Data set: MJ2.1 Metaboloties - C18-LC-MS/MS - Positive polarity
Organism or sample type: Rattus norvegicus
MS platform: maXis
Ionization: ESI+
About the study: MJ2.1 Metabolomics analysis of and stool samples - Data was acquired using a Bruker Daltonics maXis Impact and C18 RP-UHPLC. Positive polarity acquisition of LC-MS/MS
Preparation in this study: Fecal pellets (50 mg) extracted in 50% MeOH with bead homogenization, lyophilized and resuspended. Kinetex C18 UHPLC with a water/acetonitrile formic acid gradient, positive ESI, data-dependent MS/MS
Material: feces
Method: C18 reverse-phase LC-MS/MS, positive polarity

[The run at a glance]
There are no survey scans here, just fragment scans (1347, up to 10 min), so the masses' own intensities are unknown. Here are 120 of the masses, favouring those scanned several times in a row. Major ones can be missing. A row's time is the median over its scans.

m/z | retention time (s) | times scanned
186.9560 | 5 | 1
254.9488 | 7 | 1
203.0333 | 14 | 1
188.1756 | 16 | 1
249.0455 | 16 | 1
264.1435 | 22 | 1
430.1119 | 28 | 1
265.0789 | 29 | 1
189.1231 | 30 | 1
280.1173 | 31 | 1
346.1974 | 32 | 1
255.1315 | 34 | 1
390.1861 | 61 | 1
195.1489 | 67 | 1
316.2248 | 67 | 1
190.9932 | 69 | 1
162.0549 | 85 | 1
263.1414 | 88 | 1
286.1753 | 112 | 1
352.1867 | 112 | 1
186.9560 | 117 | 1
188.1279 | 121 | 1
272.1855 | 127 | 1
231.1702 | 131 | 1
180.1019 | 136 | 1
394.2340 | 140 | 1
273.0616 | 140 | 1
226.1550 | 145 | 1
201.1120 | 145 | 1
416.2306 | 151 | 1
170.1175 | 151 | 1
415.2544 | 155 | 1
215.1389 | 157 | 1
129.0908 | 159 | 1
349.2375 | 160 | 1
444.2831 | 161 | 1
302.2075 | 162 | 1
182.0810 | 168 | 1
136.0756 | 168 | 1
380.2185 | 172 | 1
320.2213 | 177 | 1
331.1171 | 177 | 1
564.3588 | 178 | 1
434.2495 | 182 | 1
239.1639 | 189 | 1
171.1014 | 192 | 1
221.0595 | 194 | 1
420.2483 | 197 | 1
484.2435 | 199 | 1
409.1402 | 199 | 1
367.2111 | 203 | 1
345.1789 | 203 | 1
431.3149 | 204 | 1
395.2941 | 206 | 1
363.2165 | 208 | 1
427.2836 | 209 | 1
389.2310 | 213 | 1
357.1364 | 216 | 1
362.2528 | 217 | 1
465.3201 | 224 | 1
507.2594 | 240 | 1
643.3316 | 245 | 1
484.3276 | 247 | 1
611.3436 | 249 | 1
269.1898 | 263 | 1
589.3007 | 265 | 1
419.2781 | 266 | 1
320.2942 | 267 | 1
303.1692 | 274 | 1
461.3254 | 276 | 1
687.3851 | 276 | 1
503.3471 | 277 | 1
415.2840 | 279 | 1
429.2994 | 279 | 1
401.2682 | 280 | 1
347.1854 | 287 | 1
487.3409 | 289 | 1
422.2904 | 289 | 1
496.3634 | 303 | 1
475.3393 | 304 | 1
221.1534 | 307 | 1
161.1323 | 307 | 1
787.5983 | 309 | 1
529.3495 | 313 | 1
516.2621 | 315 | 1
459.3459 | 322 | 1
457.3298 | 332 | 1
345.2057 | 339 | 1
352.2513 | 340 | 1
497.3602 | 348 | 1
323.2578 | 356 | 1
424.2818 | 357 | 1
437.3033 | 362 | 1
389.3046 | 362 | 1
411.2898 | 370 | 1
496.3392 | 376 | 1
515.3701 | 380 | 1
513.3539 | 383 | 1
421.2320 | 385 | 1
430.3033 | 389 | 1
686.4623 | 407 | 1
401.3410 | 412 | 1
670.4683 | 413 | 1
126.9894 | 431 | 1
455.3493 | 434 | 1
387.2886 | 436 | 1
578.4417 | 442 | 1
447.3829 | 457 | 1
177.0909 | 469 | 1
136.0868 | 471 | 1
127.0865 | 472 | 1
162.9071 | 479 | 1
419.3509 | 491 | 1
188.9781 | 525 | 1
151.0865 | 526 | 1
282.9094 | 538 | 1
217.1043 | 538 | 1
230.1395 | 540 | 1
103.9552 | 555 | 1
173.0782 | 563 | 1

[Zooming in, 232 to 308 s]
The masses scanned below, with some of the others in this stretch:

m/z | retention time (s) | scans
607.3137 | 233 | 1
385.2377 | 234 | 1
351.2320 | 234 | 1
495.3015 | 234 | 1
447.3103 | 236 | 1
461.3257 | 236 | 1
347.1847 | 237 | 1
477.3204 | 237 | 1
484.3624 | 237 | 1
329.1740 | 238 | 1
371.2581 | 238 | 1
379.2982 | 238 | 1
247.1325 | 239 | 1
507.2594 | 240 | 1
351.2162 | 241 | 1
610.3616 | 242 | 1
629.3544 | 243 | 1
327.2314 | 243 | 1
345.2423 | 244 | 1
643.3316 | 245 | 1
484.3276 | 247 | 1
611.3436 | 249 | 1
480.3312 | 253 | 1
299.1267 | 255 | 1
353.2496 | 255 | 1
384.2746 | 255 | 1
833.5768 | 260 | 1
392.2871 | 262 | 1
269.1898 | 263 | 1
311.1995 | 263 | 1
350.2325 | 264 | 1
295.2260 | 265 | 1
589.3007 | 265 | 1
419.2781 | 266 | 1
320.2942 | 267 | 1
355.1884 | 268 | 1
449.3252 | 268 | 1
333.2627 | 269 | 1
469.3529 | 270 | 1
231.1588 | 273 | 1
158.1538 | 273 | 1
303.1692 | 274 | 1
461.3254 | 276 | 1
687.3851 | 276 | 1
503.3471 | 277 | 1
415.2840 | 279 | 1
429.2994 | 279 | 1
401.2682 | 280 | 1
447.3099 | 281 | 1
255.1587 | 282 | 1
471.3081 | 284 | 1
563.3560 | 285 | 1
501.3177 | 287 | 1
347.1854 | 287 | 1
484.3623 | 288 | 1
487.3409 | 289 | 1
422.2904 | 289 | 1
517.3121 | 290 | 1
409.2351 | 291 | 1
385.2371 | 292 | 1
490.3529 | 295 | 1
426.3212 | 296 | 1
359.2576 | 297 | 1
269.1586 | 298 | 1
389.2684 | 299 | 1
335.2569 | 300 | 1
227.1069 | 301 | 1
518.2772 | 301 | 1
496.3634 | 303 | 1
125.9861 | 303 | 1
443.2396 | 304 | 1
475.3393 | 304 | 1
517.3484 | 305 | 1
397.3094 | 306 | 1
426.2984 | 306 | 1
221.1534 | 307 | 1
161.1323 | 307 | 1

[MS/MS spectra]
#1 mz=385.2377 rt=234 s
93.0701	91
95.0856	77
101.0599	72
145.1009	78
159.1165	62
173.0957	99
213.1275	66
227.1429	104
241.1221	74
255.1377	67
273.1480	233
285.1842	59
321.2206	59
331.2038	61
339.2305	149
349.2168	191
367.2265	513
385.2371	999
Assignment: Ion formula C24H33O4+; adduct and structure open. Likely class: Steroids and steroid derivatives.
Peak formulas, by exact mass: 385.2371 = C24H33O4+ (precursor); 367.2265 = C24H31O3+ (loss of H2O); 349.2168 = C24H29O2+ (loss of 2 H2O); 339.2305 = C23H31O2+ (loss of CH2O2); 331.2038 = C24H27O+ (loss of 3 H2O); 321.2206 = C23H29O+ (loss of CH2O2 + H2O); 285.1842 = C19H25O2+; 273.1480 = C17H21O3+; 255.1377 = C17H19O2+; 241.1221 = C16H17O2+; 227.1429 = C16H19O+; 213.1275 = C15H17O+; 173.0957 = C12H13O+; 159.1165 = C12H15+; 145.1009 = C11H13+; 101.0599 = C5H9O2+; 95.0856 = C7H11+; 93.0701 = C7H9+

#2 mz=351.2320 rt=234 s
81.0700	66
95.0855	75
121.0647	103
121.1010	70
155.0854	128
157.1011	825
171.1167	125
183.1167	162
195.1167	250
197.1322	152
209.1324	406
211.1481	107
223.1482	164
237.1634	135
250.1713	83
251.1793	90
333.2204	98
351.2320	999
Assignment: Ion formula C24H31O2+; adduct and structure open.
Peak formulas, by exact mass: 351.2320 = C24H31O2+ (precursor); 333.2204 = C24H29O+ (loss of H2O); 251.1793 = C19H23+; 250.1713 = C19H22+•; 237.1634 = C18H21+; 223.1482 = C17H19+; 211.1481 = C16H19+; 209.1324 = C16H17+; 197.1322 = C15H17+; 195.1167 = C15H15+; 183.1167 = C14H15+; 171.1167 = C13H15+; 157.1011 = C12H13+; 155.0854 = C12H11+; 121.1010 = C9H13+; 121.0647 = C8H9O+; 95.0855 = C7H11+; 81.0700 = C6H9+

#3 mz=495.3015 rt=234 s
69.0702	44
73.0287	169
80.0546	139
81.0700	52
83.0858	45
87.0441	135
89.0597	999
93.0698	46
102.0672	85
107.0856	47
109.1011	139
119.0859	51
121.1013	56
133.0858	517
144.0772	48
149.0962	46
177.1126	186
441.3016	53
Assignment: Low-mass fragments fit 121.1013 C9H13+, 119.0859 C9H11+, 109.1011 C8H13+, 89.0597 C4H9O2+, 87.0441 C4H7O2+, 81.0700 C6H9+, 73.0287 C3H5O2+. Tentative formulas, best first: C21H43N4O9+ 0.08. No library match.

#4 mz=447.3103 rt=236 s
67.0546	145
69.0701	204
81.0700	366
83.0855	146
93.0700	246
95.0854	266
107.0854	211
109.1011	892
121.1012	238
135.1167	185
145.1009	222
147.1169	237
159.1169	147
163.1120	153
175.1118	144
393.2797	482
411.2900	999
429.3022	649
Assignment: Ion formula C27H43O5+; adduct and structure open. Likely class: Steroids and steroid derivatives.
Peak formulas, by exact mass: 411.2900 = C27H39O3+ (loss of 2 H2O); 393.2797 = C27H37O2+ (loss of 3 H2O); 175.1118 = C12H15O+; 163.1120 = C11H15O+; 159.1169 = C12H15+; 147.1169 = C11H15+; 145.1009 = C11H13+; 135.1167 = C10H15+; 121.1012 = C9H13+; 109.1011 = C8H13+; 107.0854 = C8H11+; 95.0854 = C7H11+; 93.0700 = C7H9+; 83.0855 = C6H11+; 81.0700 = C6H9+; 69.0701 = C5H9+; 67.0546 = C5H7+

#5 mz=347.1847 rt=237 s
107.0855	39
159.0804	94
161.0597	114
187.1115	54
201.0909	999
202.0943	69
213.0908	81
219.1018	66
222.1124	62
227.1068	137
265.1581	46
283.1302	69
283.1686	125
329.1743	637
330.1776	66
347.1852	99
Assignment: Ion formula C20H27O5+; adduct and structure open. Likely class: Prenol lipids.
Peak formulas, by exact mass: 347.1852 = C20H27O5+ (precursor); 329.1743 = C20H25O4+ (loss of H2O); 283.1686 = C19H23O2+ (loss of CH2O2 + H2O); 265.1581 = C19H21O+; 227.1068 = C15H15O2+; 219.1018 = C13H15O3+; 213.0908 = C14H13O2+; 201.0909 = C13H13O2+; 187.1115 = C13H15O+; 161.0597 = C10H9O2+; 159.0804 = C11H11O+

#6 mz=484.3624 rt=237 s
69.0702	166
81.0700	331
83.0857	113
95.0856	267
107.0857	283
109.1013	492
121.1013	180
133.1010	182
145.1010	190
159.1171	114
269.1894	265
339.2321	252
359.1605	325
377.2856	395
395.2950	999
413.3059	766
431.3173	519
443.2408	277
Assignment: Likely formula C27H46O6 ([M+NH4]+, ion C27H50NO6+). Likely class: Steroids and steroid derivatives.
Peak formulas, by exact mass: 431.3173 = C27H43O4+ (loss of 2 H2O + NH3); 413.3059 = C27H41O3+; 395.2950 = C27H39O2+; 159.1171 = C12H15+; 145.1010 = C11H13+; 133.1010 = C10H13+; 121.1013 = C9H13+; 109.1013 = C8H13+; 107.0857 = C8H11+; 95.0856 = C7H11+; 83.0857 = C6H11+; 81.0700 = C6H9+; 69.0702 = C5H9+

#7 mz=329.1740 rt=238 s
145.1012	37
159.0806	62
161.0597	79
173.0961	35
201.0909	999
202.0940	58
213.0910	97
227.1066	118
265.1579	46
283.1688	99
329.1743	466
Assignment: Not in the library, but it fragments like 1,4a-dimethyl-9-oxo-7-propan-2-yl-3,4,10,10a-tetrahydro-2H-phenanthrene-1-carboxylic acid (CC(C)c1ccc2c(c1)C(=O)CC1C(C)(C(=O)O)CCCC21C) offset by +13.9793 = +O -H2. 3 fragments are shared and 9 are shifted. Formula C20H24O4, [M+H]+. Suggests CH2 oxidized to a carbonyl. Treat the relationship as a lead only.
Peak formulas, by exact mass: 329.1743 = C20H25O4+ (precursor); 283.1688 = C19H23O2+ (loss of CH2O2); 265.1579 = C19H21O+ (loss of CH2O2 + H2O); 227.1066 = C15H15O2+; 213.0910 = C14H13O2+; 201.0909 = C13H13O2+; 173.0961 = C12H13O+; 161.0597 = C10H9O2+

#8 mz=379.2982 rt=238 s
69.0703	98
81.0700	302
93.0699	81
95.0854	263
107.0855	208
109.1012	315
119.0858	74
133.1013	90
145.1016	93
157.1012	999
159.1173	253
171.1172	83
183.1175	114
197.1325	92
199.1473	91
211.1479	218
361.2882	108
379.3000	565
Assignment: Ion formula C27H39O+; adduct and structure open. Likely class: Steroids and steroid derivatives.
Peak formulas, by exact mass: 379.3000 = C27H39O+ (precursor); 361.2882 = C27H37+ (loss of H2O); 211.1479 = C16H19+; 199.1473 = C15H19+; 197.1325 = C15H17+; 183.1175 = C14H15+; 171.1172 = C13H15+; 159.1173 = C12H15+; 157.1012 = C12H13+; 145.1016 = C11H13+; 133.1013 = C10H13+; 119.0858 = C9H11+; 109.1012 = C8H13+; 107.0855 = C8H11+; 95.0854 = C7H11+; 93.0699 = C7H9+; 81.0700 = C6H9+; 69.0703 = C5H9+

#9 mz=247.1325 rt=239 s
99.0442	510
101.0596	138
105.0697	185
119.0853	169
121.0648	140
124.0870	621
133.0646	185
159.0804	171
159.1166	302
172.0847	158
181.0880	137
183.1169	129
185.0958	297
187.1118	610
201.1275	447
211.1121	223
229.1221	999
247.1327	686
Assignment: Ion formula C15H19O3+; adduct and structure open.
Peak formulas, by exact mass: 247.1327 = C15H19O3+ (precursor); 229.1221 = C15H17O2+ (loss of H2O); 211.1121 = C15H15O+ (loss of 2 H2O); 201.1275 = C14H17O+ (loss of CH2O2); 187.1118 = C13H15O+ (loss of C2H4O2); 185.0958 = C13H13O+ (loss of C2H6O2); 183.1169 = C14H15+ (loss of CH2O2 + H2O); 159.1166 = C12H15+ (loss of C3H4O3); 159.0804 = C11H11O+ (loss of C4H8O2); 133.0646 = C9H9O+; 121.0648 = C8H9O+; 119.0853 = C9H11+; 105.0697 = C8H9+; 101.0596 = C5H9O2+; 99.0442 = C5H7O2+

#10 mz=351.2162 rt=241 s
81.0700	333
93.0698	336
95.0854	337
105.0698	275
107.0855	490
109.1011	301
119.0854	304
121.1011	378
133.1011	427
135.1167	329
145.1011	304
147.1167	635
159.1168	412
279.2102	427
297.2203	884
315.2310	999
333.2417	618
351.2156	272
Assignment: Ion formula C20H31O5+; adduct and structure open. Another ion of the same compound would help confirm this.
Peak formulas, by exact mass: 351.2156 = C20H31O5+ (precursor); 159.1168 = C12H15+; 147.1167 = C11H15+; 145.1011 = C11H13+; 135.1167 = C10H15+; 133.1011 = C10H13+; 121.1011 = C9H13+; 119.0854 = C9H11+; 109.1011 = C8H13+; 107.0855 = C8H11+; 105.0698 = C8H9+; 95.0854 = C7H11+; 93.0698 = C7H9+; 81.0700 = C6H9+

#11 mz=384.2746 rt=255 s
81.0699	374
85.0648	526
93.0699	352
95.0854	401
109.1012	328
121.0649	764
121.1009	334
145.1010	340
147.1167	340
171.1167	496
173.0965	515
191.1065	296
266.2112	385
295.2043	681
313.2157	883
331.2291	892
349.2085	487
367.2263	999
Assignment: Ion formula C21H38NO5+; adduct and structure open. Likely class: Steroids and steroid derivatives.
Peak formulas, by exact mass: 313.2157 = C21H29O2+; 295.2043 = C21H27O+; 266.2112 = C16H28NO2+; 191.1065 = C12H15O2+; 173.0965 = C12H13O+; 171.1167 = C13H15+; 147.1167 = C11H15+; 145.1010 = C11H13+; 121.1009 = C9H13+; 121.0649 = C8H9O+; 109.1012 = C8H13+; 95.0854 = C7H11+; 93.0699 = C7H9+; 85.0648 = C5H9O+; 81.0699 = C6H9+

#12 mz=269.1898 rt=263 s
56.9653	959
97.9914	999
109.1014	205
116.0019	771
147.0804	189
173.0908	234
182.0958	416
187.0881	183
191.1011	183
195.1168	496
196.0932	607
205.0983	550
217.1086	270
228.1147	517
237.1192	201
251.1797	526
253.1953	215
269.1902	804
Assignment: Ion formula probably C19H25O+. Some main peaks are unassigned, so the spectrum may be mixed.

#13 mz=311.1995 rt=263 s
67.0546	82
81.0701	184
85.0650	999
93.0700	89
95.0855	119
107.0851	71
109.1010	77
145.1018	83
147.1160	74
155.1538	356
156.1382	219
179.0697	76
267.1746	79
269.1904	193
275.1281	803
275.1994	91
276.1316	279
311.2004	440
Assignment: Ion formula probably C21H27O2+.

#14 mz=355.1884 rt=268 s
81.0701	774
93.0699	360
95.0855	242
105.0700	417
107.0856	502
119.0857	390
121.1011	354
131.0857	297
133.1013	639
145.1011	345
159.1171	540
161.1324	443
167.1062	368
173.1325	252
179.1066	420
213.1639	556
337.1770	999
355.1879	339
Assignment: Likely formula C20H28O4 ([M+Na]+, ion C20H28NaO4+).
Peak formulas, by exact mass: 355.1879 = C20H28NaO4+ (precursor); 337.1770 = C20H26NaO3+ (loss of H2O); 213.1639 = C16H21+; 179.1066 = C11H15O2+; 173.1325 = C13H17+; 167.1062 = C10H15O2+; 161.1324 = C12H17+; 159.1171 = C12H15+; 145.1011 = C11H13+; 133.1013 = C10H13+; 131.0857 = C10H11+; 121.1011 = C9H13+; 119.0857 = C9H11+; 107.0856 = C8H11+; 105.0700 = C8H9+; 95.0855 = C7H11+; 93.0699 = C7H9+; 81.0701 = C6H9+

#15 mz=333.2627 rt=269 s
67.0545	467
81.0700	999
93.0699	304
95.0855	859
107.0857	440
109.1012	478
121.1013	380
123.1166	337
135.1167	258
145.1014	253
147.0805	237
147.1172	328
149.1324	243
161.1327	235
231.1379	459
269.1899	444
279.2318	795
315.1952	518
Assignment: Likely formula C18H36O5 ([M+H]+, ion C18H37O5+). Likely class: Fatty Acyls. This scan alone may not settle the call.
Peak formulas, by exact mass: 279.2318 = C18H31O2+ (loss of 3 H2O); 161.1327 = C12H17+; 149.1324 = C11H17+; 147.1172 = C11H15+; 147.0805 = C10H11O+; 145.1014 = C11H13+; 135.1167 = C10H15+; 123.1166 = C9H15+; 121.1013 = C9H13+; 109.1012 = C8H13+; 107.0857 = C8H11+; 95.0855 = C7H11+; 93.0699 = C7H9+; 81.0700 = C6H9+; 67.0545 = C5H7+

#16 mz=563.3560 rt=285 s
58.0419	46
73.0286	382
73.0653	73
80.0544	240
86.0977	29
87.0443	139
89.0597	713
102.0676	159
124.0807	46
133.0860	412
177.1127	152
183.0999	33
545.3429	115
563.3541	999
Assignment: Tentative formulas, best first: C30H52NaO8+ 0.65. If right, neutral C30H52O8, [M+Na]+. Under C30H52NaO8+: assigned product ions: 545.3429 C30H50NaO7+, 183.0999 C8H16NaO3+, 87.0443 C4H7O2+, 73.0653 C4H9O+, 73.0286 C3H5O2+. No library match.

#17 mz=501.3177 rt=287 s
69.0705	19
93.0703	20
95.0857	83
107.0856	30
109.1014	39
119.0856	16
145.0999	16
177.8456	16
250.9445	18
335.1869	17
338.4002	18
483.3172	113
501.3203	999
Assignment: Ion formula probably C28H46NaO6+. This scan alone may not settle the call.
Peak formulas, by exact mass: 501.3203 = C28H46NaO6+ (precursor); 335.1869 = C19H27O5+; 119.0856 = C9H11+; 109.1014 = C8H13+; 107.0856 = C8H11+; 95.0857 = C7H11+; 93.0703 = C7H9+; 69.0705 = C5H9+

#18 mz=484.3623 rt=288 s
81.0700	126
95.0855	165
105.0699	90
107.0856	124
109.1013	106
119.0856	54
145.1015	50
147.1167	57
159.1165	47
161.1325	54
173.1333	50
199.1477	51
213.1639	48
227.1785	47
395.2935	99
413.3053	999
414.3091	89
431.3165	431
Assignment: Likely formula C27H46O6 ([M+NH4]+, ion C27H50NO6+). Likely class: Steroids and steroid derivatives.
Peak formulas, by exact mass: 431.3165 = C27H43O4+ (loss of 2 H2O + NH3); 413.3053 = C27H41O3+; 395.2935 = C27H39O2+; 227.1785 = C17H23+; 213.1639 = C16H21+; 199.1477 = C15H19+; 173.1333 = C13H17+; 161.1325 = C12H17+; 159.1165 = C12H15+; 147.1167 = C11H15+; 145.1015 = C11H13+; 119.0856 = C9H11+; 109.1013 = C8H13+; 107.0856 = C8H11+; 105.0699 = C8H9+; 95.0855 = C7H11+; 81.0700 = C6H9+
Structure candidates for C27H46O6 [M+NH4]+, most likely first: CC(CCC(O)C(C)C(=O)O)C1CCC2C3C(O)CC4CC(O)CCC4(C)C3CC(O)C12C, p=16%; CC(CCCC(CO)C(=O)O)C1CCC2C3C(O)CC4CC(O)CCC4(C)C3CC(O)C12C, p=15%; CC(CC(O)CC(C)C1CCC2C3C(O)CC4CC(O)CCC4(C)C3CC(O)C12C)C(=O)O, p=9%; CC(CCCC(C)C1CCC2C3C(O)C(O)C4CC(O)CCC4(C)C3CC(O)C12C)C(=O)O, p=4%; CC(CCC(O)C(C)C1CCC2C3C(O)CC4CC(O)CCC4(C)C3CC(O)C12C)C(=O)O, p=3%; not listed, p=53%

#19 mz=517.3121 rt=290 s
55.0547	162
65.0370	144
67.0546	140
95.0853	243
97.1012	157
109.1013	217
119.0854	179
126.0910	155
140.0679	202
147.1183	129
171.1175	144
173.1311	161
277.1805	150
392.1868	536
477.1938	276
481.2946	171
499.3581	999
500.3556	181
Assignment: Ion formula probably C28H46NaO7+. Another ion of the same compound would help confirm this.

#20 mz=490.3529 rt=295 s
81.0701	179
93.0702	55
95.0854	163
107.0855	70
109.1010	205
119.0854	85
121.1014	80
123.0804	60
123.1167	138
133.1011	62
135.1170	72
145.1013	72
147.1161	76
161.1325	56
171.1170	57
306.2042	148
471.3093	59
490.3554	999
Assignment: Ion formula probably C29H48NO5+.
Peak formulas, by exact mass: 490.3554 = C29H48NO5+ (precursor); 171.1170 = C13H15+; 161.1325 = C12H17+; 147.1161 = C11H15+; 145.1013 = C11H13+; 135.1170 = C10H15+; 133.1011 = C10H13+; 123.1167 = C9H15+; 123.0804 = C8H11O+; 121.1014 = C9H13+; 119.0854 = C9H11+; 109.1010 = C8H13+; 107.0855 = C8H11+; 95.0854 = C7H11+; 93.0702 = C7H9+; 81.0701 = C6H9+

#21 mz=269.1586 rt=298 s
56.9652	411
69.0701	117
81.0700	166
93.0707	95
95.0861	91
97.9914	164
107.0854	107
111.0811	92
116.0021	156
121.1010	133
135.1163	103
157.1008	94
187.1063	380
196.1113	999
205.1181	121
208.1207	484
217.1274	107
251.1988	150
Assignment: Low-mass fragments fit 121.1010 C9H13+, 111.0811 C7H11O+, 107.0854 C8H11+, 95.0861 C7H11+, 81.0700 C6H9+, 69.0701 C5H9+. No formula scored well. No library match.

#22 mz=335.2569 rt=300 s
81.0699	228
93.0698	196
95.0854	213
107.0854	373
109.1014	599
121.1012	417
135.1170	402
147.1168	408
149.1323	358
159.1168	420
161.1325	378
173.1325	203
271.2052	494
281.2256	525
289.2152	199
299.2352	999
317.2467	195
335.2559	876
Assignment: Ion formula C21H35O3+; adduct and structure open. Likely class: Steroids and steroid derivatives.
Peak formulas, by exact mass: 335.2559 = C21H35O3+ (precursor); 317.2467 = C21H33O2+ (loss of H2O); 289.2152 = C19H29O2+ (loss of C2H6O); 281.2256 = C21H29+ (loss of 3 H2O); 271.2052 = C19H27O+; 173.1325 = C13H17+; 161.1325 = C12H17+; 159.1168 = C12H15+; 149.1323 = C11H17+; 147.1168 = C11H15+; 135.1170 = C10H15+; 121.1012 = C9H13+; 109.1014 = C8H13+; 107.0854 = C8H11+; 95.0854 = C7H11+; 93.0698 = C7H9+; 81.0699 = C6H9+

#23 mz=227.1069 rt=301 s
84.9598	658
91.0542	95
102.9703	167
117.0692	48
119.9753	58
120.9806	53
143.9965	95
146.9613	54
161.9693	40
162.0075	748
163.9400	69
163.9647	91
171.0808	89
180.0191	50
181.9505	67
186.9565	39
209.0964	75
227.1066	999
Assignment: Ion formula probably C15H15O2+. This scan alone may not settle the call. Some main peaks are unassigned, so the spectrum may be mixed.

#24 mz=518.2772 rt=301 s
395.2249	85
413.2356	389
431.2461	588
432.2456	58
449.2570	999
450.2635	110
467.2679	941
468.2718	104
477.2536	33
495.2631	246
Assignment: Tentative formulas, best first: C25H44NO8S+ 0.44. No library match.

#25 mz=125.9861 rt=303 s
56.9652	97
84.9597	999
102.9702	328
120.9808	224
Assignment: Probably not a sample metabolite as such: calcium adduct ion, CaC3H4NO2+.

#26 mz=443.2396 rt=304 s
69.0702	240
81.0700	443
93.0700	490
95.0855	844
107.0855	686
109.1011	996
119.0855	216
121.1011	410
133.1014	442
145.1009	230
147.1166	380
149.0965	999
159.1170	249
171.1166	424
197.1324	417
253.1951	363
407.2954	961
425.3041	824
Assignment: Low-mass fragments fit 171.1166 C13H15+, 159.1170 C12H15+, 149.0965 C10H13O+, 147.1166 C11H15+, 145.1009 C11H13+, 133.1014 C10H13+, 121.1011 C9H13+, 119.0855 C9H11+, 109.1011 C8H13+, 107.0855 C8H11+, 95.0855 C7H11+, 93.0700 C7H9+, 81.0700 C6H9+, 69.0702 C5H9+. No formula scored well. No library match.

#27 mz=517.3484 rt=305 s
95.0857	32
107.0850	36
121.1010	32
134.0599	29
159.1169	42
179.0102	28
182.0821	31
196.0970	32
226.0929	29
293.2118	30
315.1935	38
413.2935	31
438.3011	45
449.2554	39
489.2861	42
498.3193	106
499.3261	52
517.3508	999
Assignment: Ion formula probably C29H50NaO6+. Another ion of the same compound would help confirm this.

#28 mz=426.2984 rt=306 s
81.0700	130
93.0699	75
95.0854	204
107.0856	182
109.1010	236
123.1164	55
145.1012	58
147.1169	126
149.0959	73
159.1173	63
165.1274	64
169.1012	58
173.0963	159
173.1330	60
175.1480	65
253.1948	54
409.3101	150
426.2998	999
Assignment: Ion formula probably C27H40NO3+.
Peak formulas, by exact mass: 426.2998 = C27H40NO3+ (precursor); 253.1948 = C19H25+; 175.1480 = C13H19+; 173.1330 = C13H17+; 173.0963 = C12H13O+; 169.1012 = C13H13+; 165.1274 = C11H17O+; 159.1173 = C12H15+; 149.0959 = C10H13O+; 147.1169 = C11H15+; 145.1012 = C11H13+; 123.1164 = C9H15+; 109.1010 = C8H13+; 107.0856 = C8H11+; 95.0854 = C7H11+; 93.0699 = C7H9+; 81.0700 = C6H9+

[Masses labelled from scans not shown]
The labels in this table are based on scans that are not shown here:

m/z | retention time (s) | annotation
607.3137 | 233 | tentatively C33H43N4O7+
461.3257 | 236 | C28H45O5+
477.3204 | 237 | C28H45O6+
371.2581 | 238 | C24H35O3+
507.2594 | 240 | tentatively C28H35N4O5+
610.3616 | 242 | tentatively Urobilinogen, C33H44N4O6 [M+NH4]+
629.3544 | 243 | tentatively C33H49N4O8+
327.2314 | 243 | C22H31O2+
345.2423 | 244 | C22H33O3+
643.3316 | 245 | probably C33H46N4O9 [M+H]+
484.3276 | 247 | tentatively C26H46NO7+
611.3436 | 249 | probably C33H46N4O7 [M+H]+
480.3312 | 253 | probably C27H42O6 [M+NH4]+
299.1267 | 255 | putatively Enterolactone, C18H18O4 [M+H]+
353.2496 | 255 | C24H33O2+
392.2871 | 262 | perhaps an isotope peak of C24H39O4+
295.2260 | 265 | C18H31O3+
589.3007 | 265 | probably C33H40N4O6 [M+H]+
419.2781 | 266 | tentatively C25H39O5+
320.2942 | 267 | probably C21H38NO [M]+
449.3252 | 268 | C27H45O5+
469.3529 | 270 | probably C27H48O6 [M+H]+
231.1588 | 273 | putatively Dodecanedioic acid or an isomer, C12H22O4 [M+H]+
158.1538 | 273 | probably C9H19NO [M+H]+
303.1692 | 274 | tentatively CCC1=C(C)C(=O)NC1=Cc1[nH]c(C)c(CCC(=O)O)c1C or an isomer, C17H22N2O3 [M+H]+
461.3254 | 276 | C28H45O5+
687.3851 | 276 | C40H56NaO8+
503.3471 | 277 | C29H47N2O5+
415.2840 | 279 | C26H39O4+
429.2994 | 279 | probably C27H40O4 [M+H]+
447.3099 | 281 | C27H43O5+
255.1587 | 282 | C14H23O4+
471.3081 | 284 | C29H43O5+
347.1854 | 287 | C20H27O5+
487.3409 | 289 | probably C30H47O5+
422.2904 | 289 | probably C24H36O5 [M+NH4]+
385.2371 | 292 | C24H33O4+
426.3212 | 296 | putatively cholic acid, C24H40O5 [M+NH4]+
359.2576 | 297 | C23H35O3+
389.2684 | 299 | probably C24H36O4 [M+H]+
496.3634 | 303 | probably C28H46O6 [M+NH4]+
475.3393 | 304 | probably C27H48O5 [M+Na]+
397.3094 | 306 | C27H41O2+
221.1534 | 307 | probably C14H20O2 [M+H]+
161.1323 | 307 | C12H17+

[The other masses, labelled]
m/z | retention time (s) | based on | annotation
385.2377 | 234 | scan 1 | C24H33O4+
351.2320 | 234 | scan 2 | C24H31O2+
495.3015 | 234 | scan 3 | unlabelled
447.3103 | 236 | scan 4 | C27H43O5+
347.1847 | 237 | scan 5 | C20H27O5+
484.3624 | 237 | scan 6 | probably C27H46O6 [M+NH4]+
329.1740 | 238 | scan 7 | probably C20H24O4 [M+H]+
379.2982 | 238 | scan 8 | C27H39O+
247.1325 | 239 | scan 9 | C15H19O3+
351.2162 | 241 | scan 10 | probably C20H31O5+
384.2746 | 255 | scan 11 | C21H38NO5+
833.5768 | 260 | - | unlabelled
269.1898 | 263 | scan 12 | tentatively C19H25O+ (the spectrum may be mixed)
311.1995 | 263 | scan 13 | tentatively C21H27O2+
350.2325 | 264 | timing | probably [M+NH4]+ of the molecule that gives 355.1884 (C20H28O4)
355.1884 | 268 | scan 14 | probably C20H28O4 [M+Na]+
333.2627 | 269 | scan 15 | probably C18H36O5 [M+H]+
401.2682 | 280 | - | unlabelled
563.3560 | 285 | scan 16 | unlabelled
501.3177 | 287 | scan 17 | tentatively C28H46NaO6+
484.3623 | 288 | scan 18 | probably C27H46O6 [M+NH4]+
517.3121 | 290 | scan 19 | tentatively C28H46NaO7+
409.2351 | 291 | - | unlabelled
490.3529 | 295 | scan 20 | tentatively C29H48NO5+
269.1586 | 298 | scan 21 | unlabelled
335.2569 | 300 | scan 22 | C21H35O3+
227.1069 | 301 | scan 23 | tentatively C15H15O2+ (the spectrum may be mixed)
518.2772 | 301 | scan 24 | unlabelled
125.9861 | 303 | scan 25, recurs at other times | probably a calcium adduct ion (perhaps background, or a peak's tail)
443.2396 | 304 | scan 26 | unlabelled
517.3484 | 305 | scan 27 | tentatively C29H50NaO6+
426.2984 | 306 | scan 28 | tentatively C27H40NO3+

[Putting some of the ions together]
- At 268 s, 2 masses probably come from one molecule, C20H28O4: 355.1884 [M+Na]+ and 350.2325 [M+NH4]+.